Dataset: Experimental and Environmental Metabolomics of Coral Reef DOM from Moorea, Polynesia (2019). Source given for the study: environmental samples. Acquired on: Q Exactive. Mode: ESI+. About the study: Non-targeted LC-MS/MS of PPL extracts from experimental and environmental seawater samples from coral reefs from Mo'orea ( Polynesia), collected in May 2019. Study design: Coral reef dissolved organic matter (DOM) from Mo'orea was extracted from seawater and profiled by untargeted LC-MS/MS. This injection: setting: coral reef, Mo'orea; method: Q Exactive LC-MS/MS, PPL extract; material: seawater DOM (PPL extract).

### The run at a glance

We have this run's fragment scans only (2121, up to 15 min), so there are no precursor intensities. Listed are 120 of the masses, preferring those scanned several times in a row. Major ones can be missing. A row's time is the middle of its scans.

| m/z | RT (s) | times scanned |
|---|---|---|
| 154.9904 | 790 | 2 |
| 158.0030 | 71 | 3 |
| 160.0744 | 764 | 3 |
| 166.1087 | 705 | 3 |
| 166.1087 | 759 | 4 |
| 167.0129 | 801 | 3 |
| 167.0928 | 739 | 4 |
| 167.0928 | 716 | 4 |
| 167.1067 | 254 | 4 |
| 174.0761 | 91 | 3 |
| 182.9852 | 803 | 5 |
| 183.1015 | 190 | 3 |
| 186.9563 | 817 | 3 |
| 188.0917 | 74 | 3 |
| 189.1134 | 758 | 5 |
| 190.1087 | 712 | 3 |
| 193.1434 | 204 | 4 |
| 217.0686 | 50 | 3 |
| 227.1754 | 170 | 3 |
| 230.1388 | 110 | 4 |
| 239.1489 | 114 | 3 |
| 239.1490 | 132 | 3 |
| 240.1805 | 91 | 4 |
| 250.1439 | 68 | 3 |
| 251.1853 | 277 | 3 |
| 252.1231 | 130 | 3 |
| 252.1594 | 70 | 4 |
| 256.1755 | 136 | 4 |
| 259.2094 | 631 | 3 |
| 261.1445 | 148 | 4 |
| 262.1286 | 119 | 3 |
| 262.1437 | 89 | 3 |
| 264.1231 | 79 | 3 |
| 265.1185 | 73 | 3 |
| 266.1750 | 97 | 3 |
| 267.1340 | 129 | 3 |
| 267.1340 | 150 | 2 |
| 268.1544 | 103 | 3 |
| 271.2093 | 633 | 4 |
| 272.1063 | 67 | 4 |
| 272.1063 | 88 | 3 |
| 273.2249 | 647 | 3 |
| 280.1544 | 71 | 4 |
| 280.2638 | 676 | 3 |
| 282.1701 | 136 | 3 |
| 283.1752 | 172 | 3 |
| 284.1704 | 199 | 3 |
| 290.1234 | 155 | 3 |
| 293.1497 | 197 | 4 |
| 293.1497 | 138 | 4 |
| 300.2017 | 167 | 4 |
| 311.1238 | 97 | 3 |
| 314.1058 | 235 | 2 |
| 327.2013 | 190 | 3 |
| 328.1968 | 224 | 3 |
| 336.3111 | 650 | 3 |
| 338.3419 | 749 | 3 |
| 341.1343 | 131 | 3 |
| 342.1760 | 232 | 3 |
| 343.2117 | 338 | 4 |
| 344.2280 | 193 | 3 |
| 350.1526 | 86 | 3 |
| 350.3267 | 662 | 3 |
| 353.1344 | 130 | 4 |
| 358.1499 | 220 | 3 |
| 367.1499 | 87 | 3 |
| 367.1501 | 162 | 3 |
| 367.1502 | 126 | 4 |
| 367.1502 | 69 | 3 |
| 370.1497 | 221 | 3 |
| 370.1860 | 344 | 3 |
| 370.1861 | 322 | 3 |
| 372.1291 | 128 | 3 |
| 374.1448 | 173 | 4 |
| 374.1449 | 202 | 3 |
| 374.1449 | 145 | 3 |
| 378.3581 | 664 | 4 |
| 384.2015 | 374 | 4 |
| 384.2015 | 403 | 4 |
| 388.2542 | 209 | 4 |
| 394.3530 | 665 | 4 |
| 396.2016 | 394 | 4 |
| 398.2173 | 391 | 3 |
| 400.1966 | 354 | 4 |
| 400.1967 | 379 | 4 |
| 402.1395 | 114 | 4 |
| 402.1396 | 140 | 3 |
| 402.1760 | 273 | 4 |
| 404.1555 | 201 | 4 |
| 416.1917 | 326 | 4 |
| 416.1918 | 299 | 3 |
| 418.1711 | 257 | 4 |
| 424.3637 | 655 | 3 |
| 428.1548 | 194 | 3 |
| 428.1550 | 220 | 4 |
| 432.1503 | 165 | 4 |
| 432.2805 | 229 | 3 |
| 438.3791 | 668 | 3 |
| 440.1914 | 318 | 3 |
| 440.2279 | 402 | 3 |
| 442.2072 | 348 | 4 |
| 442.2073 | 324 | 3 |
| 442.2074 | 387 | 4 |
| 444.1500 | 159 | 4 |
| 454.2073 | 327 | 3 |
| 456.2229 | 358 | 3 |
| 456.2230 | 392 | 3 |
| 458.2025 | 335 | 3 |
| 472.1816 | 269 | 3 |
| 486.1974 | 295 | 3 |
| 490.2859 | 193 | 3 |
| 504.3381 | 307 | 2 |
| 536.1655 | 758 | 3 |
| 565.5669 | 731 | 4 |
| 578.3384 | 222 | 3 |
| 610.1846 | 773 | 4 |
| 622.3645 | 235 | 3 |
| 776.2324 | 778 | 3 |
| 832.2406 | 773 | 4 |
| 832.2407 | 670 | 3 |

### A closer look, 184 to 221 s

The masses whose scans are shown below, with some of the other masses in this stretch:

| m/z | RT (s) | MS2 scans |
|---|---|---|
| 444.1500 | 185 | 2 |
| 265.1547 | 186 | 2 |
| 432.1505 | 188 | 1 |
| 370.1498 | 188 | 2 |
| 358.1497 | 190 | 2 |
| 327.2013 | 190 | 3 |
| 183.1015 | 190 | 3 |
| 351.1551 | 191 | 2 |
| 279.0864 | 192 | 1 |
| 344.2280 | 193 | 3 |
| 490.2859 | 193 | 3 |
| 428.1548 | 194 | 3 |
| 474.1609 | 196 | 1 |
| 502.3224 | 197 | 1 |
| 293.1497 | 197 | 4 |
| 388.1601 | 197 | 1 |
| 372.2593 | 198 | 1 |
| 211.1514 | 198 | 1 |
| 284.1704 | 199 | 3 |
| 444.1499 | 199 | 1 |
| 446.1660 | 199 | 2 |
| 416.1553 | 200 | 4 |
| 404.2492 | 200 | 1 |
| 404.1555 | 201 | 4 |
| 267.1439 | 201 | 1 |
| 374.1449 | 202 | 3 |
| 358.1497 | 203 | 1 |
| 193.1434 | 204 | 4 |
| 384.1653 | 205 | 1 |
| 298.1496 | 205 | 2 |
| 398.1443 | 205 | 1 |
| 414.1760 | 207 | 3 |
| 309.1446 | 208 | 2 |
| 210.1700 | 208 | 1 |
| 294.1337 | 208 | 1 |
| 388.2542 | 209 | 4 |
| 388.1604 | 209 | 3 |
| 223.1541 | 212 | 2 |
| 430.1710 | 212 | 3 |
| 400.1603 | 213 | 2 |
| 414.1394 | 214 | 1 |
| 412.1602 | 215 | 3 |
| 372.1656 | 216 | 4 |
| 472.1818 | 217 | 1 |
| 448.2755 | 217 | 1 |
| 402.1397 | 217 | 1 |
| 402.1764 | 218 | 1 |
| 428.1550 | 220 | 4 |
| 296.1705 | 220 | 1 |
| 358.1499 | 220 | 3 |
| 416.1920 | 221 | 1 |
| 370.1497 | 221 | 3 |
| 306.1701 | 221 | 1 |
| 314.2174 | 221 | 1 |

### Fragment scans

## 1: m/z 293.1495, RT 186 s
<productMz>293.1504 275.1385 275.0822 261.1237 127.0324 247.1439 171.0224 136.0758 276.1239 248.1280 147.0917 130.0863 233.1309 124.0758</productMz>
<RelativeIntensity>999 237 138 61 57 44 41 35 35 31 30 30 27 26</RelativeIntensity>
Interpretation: C15H21N2O4+; most likely C15H20N2O4 as [M+H]+. No structure assigned.
Peak formulas, by exact mass: 293.1504 precursor; 276.1239 C15H18NO4+ loss of NH3; 275.1385 C15H19N2O3+ loss of H2O; 261.1237 C14H17N2O3+ loss of CH4O; 248.1280 C14H18NO3+ loss of CH3NO; 247.1439 C14H19N2O2+ loss of CH2O2; 147.0917 C9H11N2+; 136.0758 C8H10NO+; 130.0863 C6H12NO2+; 124.0758 C7H10NO+

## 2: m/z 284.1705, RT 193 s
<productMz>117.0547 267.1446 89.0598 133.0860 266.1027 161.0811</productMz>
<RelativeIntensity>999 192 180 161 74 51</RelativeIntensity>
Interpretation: Tentatively COC(=O)COCCOCCOCCOCCO (C11H22O7, [M+NH4]+). Likely class: Carboxylic acids and derivatives.
Peak formulas, by exact mass: 267.1446 C11H23O7+ loss of NH3; 133.0860 C6H13O3+; 117.0547 C5H9O3+; 89.0598 C4H9O2+
Possible structures for C11H22O7 [M+NH4]+ (probability): COC(=O)COCCOCCOCCOCCO, p=69%; other, p=31%

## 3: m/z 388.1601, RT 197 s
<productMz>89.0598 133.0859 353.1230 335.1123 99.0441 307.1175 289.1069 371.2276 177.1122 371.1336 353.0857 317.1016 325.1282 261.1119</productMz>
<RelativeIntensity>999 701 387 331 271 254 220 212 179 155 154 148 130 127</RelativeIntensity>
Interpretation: C17H26NO9+; most likely C17H22O9 as [M+NH4]+. No structure assigned.
Peak formulas, by exact mass: 371.1336 C17H23O9+ loss of NH3; 353.1230 C17H21O8+ loss of H2O + NH3; 335.1123 C17H19O7+ loss of 2 H2O + NH3; 325.1282 C16H21O7+ loss of CH5NO2; 317.1016 C17H17O6+; 307.1175 C16H19O6+; 289.1069 C16H17O5+; 261.1119 C15H17O4+; 177.1122 C8H17O4+; 133.0859 C6H13O3+; 99.0441 C5H7O2+; 89.0598 C4H9O2+

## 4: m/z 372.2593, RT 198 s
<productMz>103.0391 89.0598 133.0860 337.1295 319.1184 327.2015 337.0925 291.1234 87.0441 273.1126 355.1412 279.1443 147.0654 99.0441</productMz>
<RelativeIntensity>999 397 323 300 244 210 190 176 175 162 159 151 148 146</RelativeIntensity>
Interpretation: C16H38NO8+; most likely C16H34O8 as [M+NH4]+. No structure assigned.
Peak formulas, by exact mass: 327.2015 C14H31O8+ loss of C2H7N; 147.0654 C6H11O4+; 133.0860 C6H13O3+; 103.0391 C4H7O3+; 99.0441 C5H7O2+; 89.0598 C4H9O2+; 87.0441 C4H7O2+

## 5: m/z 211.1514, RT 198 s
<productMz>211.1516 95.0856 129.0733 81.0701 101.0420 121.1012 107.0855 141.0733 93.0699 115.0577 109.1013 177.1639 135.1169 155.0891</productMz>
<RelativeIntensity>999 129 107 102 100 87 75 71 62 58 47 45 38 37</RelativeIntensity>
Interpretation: The ion is C13H23S+.
Peak formulas, by exact mass: 211.1516 precursor; 177.1639 C13H21+ loss of H2S; 155.0891 C9H15S+ loss of C4H8; 141.0733 C8H13S+ loss of C5H10; 135.1169 C10H15+ loss of C3H8S; 129.0733 C7H13S+ loss of C6H10; 121.1012 C9H13+ loss of C4H10S; 115.0577 C6H11S+ loss of C7H12; 109.1013 C8H13+; 107.0855 C8H11+; 101.0420 C5H9S+; 95.0856 C7H11+; 93.0699 C7H9+; 81.0701 C6H9+

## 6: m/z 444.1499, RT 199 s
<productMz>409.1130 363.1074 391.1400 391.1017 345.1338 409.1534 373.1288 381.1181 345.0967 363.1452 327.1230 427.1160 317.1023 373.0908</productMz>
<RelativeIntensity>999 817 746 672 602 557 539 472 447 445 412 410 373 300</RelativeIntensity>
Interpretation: C19H26NO11+; most likely C19H22O11 as [M+NH4]+. No structure assigned.
Peak formulas, by exact mass: 409.1130 C19H21O10+ loss of H2O + NH3; 391.1017 C19H19O9+ loss of 2 H2O + NH3; 381.1181 C18H21O9+ loss of CH5NO2; 373.0908 C19H17O8+; 363.1074 C18H19O8+; 345.0967 C18H17O7+; 317.1023 C17H17O6+

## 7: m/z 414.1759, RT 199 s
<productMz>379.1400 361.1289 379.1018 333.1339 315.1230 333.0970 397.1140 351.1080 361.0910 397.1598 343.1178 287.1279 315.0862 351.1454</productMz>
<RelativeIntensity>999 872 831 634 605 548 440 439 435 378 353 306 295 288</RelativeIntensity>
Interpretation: C19H28NO9+; most likely C19H24O9 as [M+NH4]+. No structure assigned.
Peak formulas, by exact mass: 379.1400 C19H23O8+ loss of H2O + NH3; 361.1289 C19H21O7+ loss of 2 H2O + NH3; 351.1454 C18H23O7+ loss of CH5NO2; 351.1080 C17H19O8+; 343.1178 C19H19O6+; 333.1339 C18H21O6+; 333.0970 C17H17O7+; 315.1230 C18H19O5+; 315.0862 C17H15O6+; 287.1279 C17H19O4+

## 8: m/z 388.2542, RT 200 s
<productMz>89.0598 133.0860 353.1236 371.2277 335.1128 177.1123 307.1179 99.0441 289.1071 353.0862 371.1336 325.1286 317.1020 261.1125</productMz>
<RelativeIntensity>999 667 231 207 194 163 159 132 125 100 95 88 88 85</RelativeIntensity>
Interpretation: Tentatively Octaethylene glycol, OCCOCCOCCOCCOCCOCCOCCOCCO (C16H34O9, [M+NH4]+). Likely class: Organooxygen compounds.
Peak formulas, by exact mass: 371.2277 C16H35O9+ loss of NH3; 177.1123 C8H17O4+; 133.0860 C6H13O3+; 99.0441 C5H7O2+; 89.0598 C4H9O2+
Possible structures for C16H34O9 [M+NH4]+ (probability): Octaethylene glycol, OCCOCCOCCOCCOCCOCCOCCOCCO, p=60%; other, p=40%

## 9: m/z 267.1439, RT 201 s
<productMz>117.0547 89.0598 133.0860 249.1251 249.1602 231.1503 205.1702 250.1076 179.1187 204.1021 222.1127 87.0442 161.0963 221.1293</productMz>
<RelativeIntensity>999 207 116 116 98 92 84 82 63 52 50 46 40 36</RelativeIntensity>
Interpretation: Elutes with scan 2, and together they fit one molecule, C11H22O7, as [M+NH4]+ there and [M+H]+ here. That would make the ion C11H23O7+.
Peak formulas, by exact mass: 133.0860 C6H13O3+; 117.0547 C5H9O3+; 89.0598 C4H9O2+; 87.0442 C4H7O2+
Possible structures for C11H22O7 [M+H]+ (probability): COC(=O)COCCOCCOCCOCCO, p=22%; other, p=78%

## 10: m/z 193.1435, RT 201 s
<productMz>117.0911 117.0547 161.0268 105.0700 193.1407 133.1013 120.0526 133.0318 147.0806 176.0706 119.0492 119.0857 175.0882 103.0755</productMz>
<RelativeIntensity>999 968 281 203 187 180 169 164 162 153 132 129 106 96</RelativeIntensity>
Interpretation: C9H21O4+; most likely C9H20O4 as [M+H]+. No structure assigned. Much of the strong signal is not assigned to this ion.

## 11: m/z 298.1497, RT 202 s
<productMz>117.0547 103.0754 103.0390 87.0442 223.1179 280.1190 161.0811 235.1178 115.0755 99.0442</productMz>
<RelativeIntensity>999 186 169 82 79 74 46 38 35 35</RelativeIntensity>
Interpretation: Tentatively COC(=O)COCCOCCOCCOCC(=O)O (C11H20O8, [M+NH4]+).
Peak formulas, by exact mass: 223.1179 C9H19O6+ loss of C2H5NO2; 161.0811 C7H13O4+; 117.0547 C5H9O3+; 103.0754 C5H11O2+; 103.0390 C4H7O3+; 87.0442 C4H7O2+
Possible structures for C11H20O8 [M+NH4]+ (probability): COC(=O)COCCOCCOCCOCC(=O)O, p=55%; other, p=45%

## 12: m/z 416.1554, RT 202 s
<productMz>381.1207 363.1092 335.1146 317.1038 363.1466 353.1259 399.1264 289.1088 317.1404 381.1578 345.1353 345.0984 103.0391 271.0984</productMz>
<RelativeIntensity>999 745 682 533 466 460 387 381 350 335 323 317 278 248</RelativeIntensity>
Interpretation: The ion is C18H26NO10+. This scan alone may not settle the call.

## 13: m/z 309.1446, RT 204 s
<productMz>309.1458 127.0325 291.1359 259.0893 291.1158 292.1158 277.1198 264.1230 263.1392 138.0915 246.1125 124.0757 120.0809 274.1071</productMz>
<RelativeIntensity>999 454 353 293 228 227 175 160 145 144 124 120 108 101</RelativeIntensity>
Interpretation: The ion is C15H21N2O5+. This scan alone may not settle the call.
Peak formulas, by exact mass: 309.1458 precursor; 274.1071 C15H16NO4+ loss of H2O + NH3; 264.1230 C14H18NO4+ loss of CH3NO; 263.1392 C14H19N2O3+ loss of CH2O2; 246.1125 C14H16NO3+ loss of CH5NO2; 138.0915 C8H12NO+; 124.0757 C7H10NO+; 120.0809 C8H10N+

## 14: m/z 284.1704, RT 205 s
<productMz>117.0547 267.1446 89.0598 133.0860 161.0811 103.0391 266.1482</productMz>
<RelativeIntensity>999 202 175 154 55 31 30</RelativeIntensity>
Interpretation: Tentatively COC(=O)COCCOCCOCCOCCO (C11H22O7, [M+NH4]+).
Peak formulas, by exact mass: 267.1446 C11H23O7+ loss of NH3; 133.0860 C6H13O3+; 117.0547 C5H9O3+; 89.0598 C4H9O2+
Possible structures for C11H22O7 [M+NH4]+ (probability): COC(=O)COCCOCCOCCOCCO, p=69%; other, p=31%

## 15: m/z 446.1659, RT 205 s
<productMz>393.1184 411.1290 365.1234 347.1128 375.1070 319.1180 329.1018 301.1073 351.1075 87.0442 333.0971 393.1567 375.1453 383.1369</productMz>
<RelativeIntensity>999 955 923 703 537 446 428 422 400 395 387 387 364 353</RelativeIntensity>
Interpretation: C19H28NO11+; most likely C19H24O11 as [M+NH4]+. No structure assigned.
Peak formulas, by exact mass: 411.1290 C19H23O10+ loss of H2O + NH3; 393.1184 C19H21O9+ loss of 2 H2O + NH3; 375.1070 C19H19O8+; 365.1234 C18H21O8+; 351.1075 C17H19O8+; 347.1128 C18H19O7+; 333.0971 C17H17O7+; 329.1018 C18H17O6+; 319.1180 C17H19O6+; 301.1073 C17H17O5+; 87.0442 C4H7O2+

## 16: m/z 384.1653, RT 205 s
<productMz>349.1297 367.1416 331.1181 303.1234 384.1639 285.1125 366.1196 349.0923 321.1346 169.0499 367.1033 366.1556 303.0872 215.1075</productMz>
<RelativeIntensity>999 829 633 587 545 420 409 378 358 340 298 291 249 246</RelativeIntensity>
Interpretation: The ion is C18H26NO8+.
Peak formulas, by exact mass: 384.1639 precursor; 366.1556 C18H24NO7+ loss of H2O; 349.1297 C18H21O7+ loss of H2O + NH3; 331.1181 C18H19O6+ loss of 2 H2O + NH3; 321.1346 C17H21O6+ loss of CH5NO2; 303.1234 C17H19O5+; 303.0872 C16H15O6+; 285.1125 C17H17O4+; 215.1075 C14H15O2+; 169.0499 C8H9O4+

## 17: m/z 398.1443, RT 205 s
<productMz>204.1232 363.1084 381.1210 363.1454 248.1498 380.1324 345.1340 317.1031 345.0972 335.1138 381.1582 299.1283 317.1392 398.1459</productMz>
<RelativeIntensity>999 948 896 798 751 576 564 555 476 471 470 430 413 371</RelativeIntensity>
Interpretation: The ion is C18H24NO9+.
Peak formulas, by exact mass: 398.1459 precursor; 363.1084 C18H19O8+ loss of H2O + NH3; 345.0972 C18H17O7+ loss of 2 H2O + NH3; 335.1138 C17H19O7+ loss of CH5NO2; 317.1031 C17H17O6+; 204.1232 C9H18NO4+

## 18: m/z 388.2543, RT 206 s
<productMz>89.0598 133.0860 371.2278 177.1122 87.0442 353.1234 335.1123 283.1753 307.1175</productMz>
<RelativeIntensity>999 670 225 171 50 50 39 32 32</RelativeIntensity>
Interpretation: Likely Octaethylene glycol, OCCOCCOCCOCCOCCOCCOCCOCCO (C16H34O9, [M+NH4]+). Likely class: Organooxygen compounds.
Peak formulas, by exact mass: 371.2278 C16H35O9+ loss of NH3; 177.1122 C8H17O4+; 133.0860 C6H13O3+; 89.0598 C4H9O2+; 87.0442 C4H7O2+
Possible structures for C16H34O9 [M+NH4]+ (probability): Octaethylene glycol, OCCOCCOCCOCCOCCOCCOCCOCCO, p=89%; other, p=11%

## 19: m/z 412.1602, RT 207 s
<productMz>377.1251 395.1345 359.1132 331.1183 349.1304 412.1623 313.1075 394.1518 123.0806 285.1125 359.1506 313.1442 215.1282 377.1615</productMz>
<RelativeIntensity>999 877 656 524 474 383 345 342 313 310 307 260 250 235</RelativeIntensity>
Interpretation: C19H26NO9+; most likely C19H22O9 as [M+NH4]+. No structure assigned.
Peak formulas, by exact mass: 412.1623 precursor; 395.1345 C19H23O9+ loss of NH3; 359.1132 C19H19O7+ loss of 2 H2O + NH3; 331.1183 C18H19O6+; 313.1075 C18H17O5+; 285.1125 C17H17O4+; 215.1282 C11H19O4+; 123.0806 C8H11O+

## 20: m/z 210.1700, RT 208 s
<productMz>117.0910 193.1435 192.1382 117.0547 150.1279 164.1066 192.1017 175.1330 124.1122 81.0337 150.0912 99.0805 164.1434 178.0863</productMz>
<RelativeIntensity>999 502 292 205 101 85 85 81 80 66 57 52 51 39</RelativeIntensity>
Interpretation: Comes out with scan 10, and the two masses fit one molecule, C9H20O4, as [M+H]+ there and [M+NH4]+ here. The ion is then C9H24NO4+.
Peak formulas, by exact mass: 193.1435 C9H21O4+ loss of NH3; 175.1330 C9H19O3+ loss of H2O + NH3; 117.0910 C6H13O2+; 99.0805 C6H11O+; 81.0337 C5H5O+

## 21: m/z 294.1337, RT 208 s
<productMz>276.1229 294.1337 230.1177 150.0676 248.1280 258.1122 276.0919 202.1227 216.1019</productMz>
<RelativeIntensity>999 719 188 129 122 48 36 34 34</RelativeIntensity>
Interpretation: C15H20NO5+; most likely C15H19NO5 as [M+H]+. No structure assigned.
Peak formulas, by exact mass: 294.1337 precursor; 276.1229 C15H18NO4+ loss of H2O; 258.1122 C15H16NO3+ loss of 2 H2O; 248.1280 C14H18NO3+ loss of CH2O2; 230.1177 C14H16NO2+ loss of CH2O2 + H2O; 150.0676 C9H10O2+•

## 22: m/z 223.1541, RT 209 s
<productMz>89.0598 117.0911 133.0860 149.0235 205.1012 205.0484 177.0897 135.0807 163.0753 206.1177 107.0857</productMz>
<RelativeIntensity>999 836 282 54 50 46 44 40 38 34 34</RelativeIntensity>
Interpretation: Tentatively 3,6,9,12-Tetraoxatetradecan-1-ol, CCOCCOCCOCCOCCO (C10H22O5, [M+H]+).
Peak formulas, by exact mass: 135.0807 C9H11O+; 133.0860 C6H13O3+ loss of C4H10O2; 117.0911 C6H13O2+; 89.0598 C4H9O2+
Possible structures for C10H22O5 [M+H]+ (probability): 3,6,9,12-Tetraoxatetradecan-1-ol, CCOCCOCCOCCOCCO, p=58%; other, p=42%

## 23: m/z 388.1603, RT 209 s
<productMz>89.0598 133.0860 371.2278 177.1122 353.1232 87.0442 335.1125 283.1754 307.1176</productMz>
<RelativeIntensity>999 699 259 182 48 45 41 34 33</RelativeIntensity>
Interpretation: C17H26NO9+; most likely C17H22O9 as [M+NH4]+. No structure assigned.
Peak formulas, by exact mass: 353.1232 C17H21O8+ loss of H2O + NH3; 335.1125 C17H19O7+ loss of 2 H2O + NH3; 177.1122 C8H17O4+; 133.0860 C6H13O3+; 89.0598 C4H9O2+; 87.0442 C4H7O2+

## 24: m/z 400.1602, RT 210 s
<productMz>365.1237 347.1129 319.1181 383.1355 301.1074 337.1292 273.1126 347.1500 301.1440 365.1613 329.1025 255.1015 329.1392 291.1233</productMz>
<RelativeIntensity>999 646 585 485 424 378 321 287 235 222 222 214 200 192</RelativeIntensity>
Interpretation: C18H26NO9+; most likely C18H22O9 as [M+NH4]+. No structure assigned.
Peak formulas, by exact mass: 365.1237 C18H21O8+ loss of H2O + NH3; 347.1129 C18H19O7+ loss of 2 H2O + NH3; 337.1292 C17H21O7+ loss of CH5NO2; 329.1025 C18H17O6+; 319.1181 C17H19O6+; 301.1074 C17H17O5+; 291.1233 C16H19O5+; 273.1126 C16H17O4+; 255.1015 C16H15O3+

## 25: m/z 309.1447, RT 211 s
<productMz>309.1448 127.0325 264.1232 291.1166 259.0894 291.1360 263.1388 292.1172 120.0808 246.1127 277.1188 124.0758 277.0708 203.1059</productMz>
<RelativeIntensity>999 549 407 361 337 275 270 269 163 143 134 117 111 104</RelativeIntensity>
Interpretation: The ion is C15H21N2O5+. This scan alone may not settle the call.
Peak formulas, by exact mass: 309.1448 precursor; 292.1172 C15H18NO5+ loss of NH3; 277.1188 C14H17N2O4+ loss of CH4O; 264.1232 C14H18NO4+ loss of CH3NO; 263.1388 C14H19N2O3+ loss of CH2O2; 246.1127 C14H16NO3+ loss of CH5NO2; 203.1059 C13H15O2+; 124.0758 C7H10NO+; 120.0808 C8H10N+

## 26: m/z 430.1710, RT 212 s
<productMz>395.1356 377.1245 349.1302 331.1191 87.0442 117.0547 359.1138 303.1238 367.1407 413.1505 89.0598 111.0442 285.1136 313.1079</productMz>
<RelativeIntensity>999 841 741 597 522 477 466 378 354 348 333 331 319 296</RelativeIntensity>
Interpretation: C19H28NO10+; most likely C19H24O10 as [M+NH4]+. No structure assigned.
Peak formulas, by exact mass: 377.1245 C19H21O8+ loss of 2 H2O + NH3; 359.1138 C19H19O7+; 331.1191 C18H19O6+; 313.1079 C18H17O5+; 303.1238 C17H19O5+; 117.0547 C5H9O3+; 111.0442 C6H7O2+; 89.0598 C4H9O2+; 87.0442 C4H7O2+

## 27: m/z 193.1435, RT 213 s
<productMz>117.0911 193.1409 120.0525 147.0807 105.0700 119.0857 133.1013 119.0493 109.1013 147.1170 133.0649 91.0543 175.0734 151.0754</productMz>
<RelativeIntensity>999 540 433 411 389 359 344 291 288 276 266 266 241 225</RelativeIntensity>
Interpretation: Fragments with one fitting formula: 117.0911 C6H13O2+. Formula: undetermined. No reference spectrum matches.

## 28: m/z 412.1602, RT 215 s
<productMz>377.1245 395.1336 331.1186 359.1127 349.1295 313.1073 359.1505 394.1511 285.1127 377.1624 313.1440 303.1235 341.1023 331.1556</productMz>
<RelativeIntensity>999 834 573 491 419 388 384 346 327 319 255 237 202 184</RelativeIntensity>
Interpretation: The ion is C19H26NO9+.
Peak formulas, by exact mass: 395.1336 C19H23O9+ loss of NH3; 394.1511 C19H24NO8+ loss of H2O; 377.1245 C19H21O8+ loss of H2O + NH3; 359.1127 C19H19O7+ loss of 2 H2O + NH3; 349.1295 C18H21O7+ loss of CH5NO2; 341.1023 C19H17O6+; 331.1186 C18H19O6+; 313.1073 C18H17O5+; 303.1235 C17H19O5+; 285.1127 C17H17O4+

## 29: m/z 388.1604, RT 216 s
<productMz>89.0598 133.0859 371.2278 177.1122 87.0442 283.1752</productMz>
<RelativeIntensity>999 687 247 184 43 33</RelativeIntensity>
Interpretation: C17H26NO9+; most likely C17H22O9 as [M+NH4]+. No structure assigned.
Peak formulas, by exact mass: 177.1122 C8H17O4+; 133.0859 C6H13O3+; 89.0598 C4H9O2+; 87.0442 C4H7O2+

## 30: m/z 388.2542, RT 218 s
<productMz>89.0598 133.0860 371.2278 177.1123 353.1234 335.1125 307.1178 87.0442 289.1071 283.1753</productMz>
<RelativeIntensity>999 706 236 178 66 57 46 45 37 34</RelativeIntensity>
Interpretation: Likely Octaethylene glycol, OCCOCCOCCOCCOCCOCCOCCOCCO (C16H34O9, [M+NH4]+).
Peak formulas, by exact mass: 371.2278 C16H35O9+ loss of NH3; 177.1123 C8H17O4+; 133.0860 C6H13O3+; 89.0598 C4H9O2+; 87.0442 C4H7O2+
Possible structures for C16H34O9 [M+NH4]+ (probability): Octaethylene glycol, OCCOCCOCCOCCOCCOCCOCCOCCO, p=88%; other, p=12%

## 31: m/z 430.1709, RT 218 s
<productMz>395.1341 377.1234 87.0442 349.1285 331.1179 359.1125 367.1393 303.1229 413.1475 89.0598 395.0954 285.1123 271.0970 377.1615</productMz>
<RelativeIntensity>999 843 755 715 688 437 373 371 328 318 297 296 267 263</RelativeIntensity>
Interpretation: C19H28NO10+; most likely C19H24O10 as [M+NH4]+. No structure assigned.
Peak formulas, by exact mass: 395.1341 C19H23O9+ loss of H2O + NH3; 377.1234 C19H21O8+ loss of 2 H2O + NH3; 367.1393 C18H23O8+ loss of CH5NO2; 359.1125 C19H19O7+; 349.1285 C18H21O7+; 331.1179 C18H19O6+; 303.1229 C17H19O5+; 285.1123 C17H17O4+; 271.0970 C16H15O4+; 89.0598 C4H9O2+; 87.0442 C4H7O2+

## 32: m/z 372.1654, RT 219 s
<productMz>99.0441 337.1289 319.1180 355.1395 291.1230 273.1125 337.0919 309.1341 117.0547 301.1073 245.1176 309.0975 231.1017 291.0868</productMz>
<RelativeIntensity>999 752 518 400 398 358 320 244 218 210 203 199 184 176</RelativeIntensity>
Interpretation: The ion is C17H26NO8+.
Peak formulas, by exact mass: 355.1395 C17H23O8+ loss of NH3; 337.1289 C17H21O7+ loss of H2O + NH3; 319.1180 C17H19O6+ loss of 2 H2O + NH3; 309.1341 C16H21O6+ loss of CH5NO2; 309.0975 C15H17O7+; 301.1073 C17H17O5+; 291.1230 C16H19O5+; 291.0868 C15H15O6+; 273.1125 C16H17O4+; 245.1176 C15H17O3+; 231.1017 C14H15O3+; 117.0547 C5H9O3+; 99.0441 C5H7O2+

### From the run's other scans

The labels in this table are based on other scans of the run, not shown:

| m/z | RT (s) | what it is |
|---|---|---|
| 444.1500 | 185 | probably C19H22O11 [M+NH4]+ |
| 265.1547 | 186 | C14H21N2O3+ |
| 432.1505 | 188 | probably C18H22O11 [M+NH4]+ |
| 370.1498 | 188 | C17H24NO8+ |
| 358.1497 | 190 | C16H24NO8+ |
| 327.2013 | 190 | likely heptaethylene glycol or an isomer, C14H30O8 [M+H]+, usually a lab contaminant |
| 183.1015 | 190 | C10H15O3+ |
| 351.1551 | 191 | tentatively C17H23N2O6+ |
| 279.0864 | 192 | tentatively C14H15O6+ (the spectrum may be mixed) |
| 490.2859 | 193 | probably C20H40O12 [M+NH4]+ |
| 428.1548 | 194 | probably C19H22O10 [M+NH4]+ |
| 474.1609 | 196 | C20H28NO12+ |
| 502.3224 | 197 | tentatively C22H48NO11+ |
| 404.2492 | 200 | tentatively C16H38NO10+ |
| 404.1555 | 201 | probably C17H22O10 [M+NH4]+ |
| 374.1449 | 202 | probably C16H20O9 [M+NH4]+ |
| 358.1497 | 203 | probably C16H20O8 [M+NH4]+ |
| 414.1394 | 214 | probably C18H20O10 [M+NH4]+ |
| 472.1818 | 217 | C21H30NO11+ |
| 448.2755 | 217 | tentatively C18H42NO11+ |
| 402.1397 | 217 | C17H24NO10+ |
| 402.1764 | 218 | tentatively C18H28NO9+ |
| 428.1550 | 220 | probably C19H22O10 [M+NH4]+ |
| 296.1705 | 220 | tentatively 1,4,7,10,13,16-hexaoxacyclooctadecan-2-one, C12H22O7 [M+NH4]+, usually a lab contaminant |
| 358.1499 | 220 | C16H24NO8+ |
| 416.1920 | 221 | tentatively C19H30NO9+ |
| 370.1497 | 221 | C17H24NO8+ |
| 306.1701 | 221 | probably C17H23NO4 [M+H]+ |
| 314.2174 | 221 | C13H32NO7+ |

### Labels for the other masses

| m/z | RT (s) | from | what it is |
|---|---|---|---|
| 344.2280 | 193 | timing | probably [M+NH4]+ of the molecule that gives 327.2013 (likely heptaethylene glycol or an isomer), usually a lab contaminant |
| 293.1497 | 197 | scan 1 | probably C15H20N2O4 [M+H]+ |
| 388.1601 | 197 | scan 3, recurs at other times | probably C17H22O9 [M+NH4]+ (perhaps background, or a peak's tail) |
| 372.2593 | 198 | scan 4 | probably C16H34O8 [M+NH4]+ |
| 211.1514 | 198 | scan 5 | C13H23S+ |
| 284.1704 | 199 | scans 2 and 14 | tentatively COC(=O)COCCOCCOCCOCCO, C11H22O7 [M+NH4]+, usually a lab contaminant |
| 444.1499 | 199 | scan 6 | probably C19H22O11 [M+NH4]+ |
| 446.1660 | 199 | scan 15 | probably C19H24O11 [M+NH4]+ |
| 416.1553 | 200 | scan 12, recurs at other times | probably C18H26NO10+ (perhaps background, or a peak's tail) |
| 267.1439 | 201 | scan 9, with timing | probably [M+H]+ of the molecule that gives 284.1704 (tentatively COC(=O)COCCOCCOCCOCCO), usually a lab contaminant |
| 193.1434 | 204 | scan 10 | probably C9H20O4 [M+H]+ (the spectrum may be mixed) |
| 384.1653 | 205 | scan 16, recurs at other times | C18H26NO8+ (perhaps background, or a peak's tail) |
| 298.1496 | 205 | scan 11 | tentatively COC(=O)COCCOCCOCCOCC(=O)O, C11H20O8 [M+NH4]+, usually a lab contaminant |
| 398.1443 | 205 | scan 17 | C18H24NO9+ |
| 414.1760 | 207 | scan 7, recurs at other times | probably C19H24O9 [M+NH4]+ (perhaps background, or a peak's tail) |
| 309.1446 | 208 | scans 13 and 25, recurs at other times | probably C15H21N2O5+ (perhaps background, or a peak's tail) |
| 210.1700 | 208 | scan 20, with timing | probably [M+NH4]+ of the molecule that gives 193.1434 (C9H20O4) |
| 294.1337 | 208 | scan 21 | probably C15H19NO5 [M+H]+ |
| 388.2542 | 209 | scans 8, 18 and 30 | likely Octaethylene glycol, C16H34O9 [M+NH4]+, usually a lab contaminant |
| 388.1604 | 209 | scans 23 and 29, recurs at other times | probably C17H22O9 [M+NH4]+ (perhaps background, or a peak's tail) |
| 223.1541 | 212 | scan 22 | tentatively 3,6,9,12-Tetraoxatetradecan-1-ol, C10H22O5 [M+H]+, usually a lab contaminant |
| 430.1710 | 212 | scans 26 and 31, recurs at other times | probably C19H24O10 [M+NH4]+ (perhaps background, or a peak's tail) |
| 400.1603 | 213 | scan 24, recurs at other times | probably C18H22O9 [M+NH4]+ (perhaps background, or a peak's tail) |
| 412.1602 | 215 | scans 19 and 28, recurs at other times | probably C19H22O9 [M+NH4]+ (perhaps background, or a peak's tail) |
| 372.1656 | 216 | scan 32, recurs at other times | C17H26NO8+ (perhaps background, or a peak's tail) |

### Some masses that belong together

- At 190 s, 2 masses probably come from one molecule, likely heptaethylene glycol or an isomer (C14H30O8), usually a lab contaminant: 327.2013 [M+H]+ and 344.2280 [M+NH4]+.
- At 199 s, 2 masses probably come from one molecule, tentatively COC(=O)COCCOCCOCCOCCO (C11H22O7), usually a lab contaminant: 284.1704 [M+NH4]+ and 267.1439 [M+H]+.
- At 204 s, 2 masses probably come from one molecule, C9H20O4: 193.1434 [M+H]+ and 210.1700 [M+NH4]+.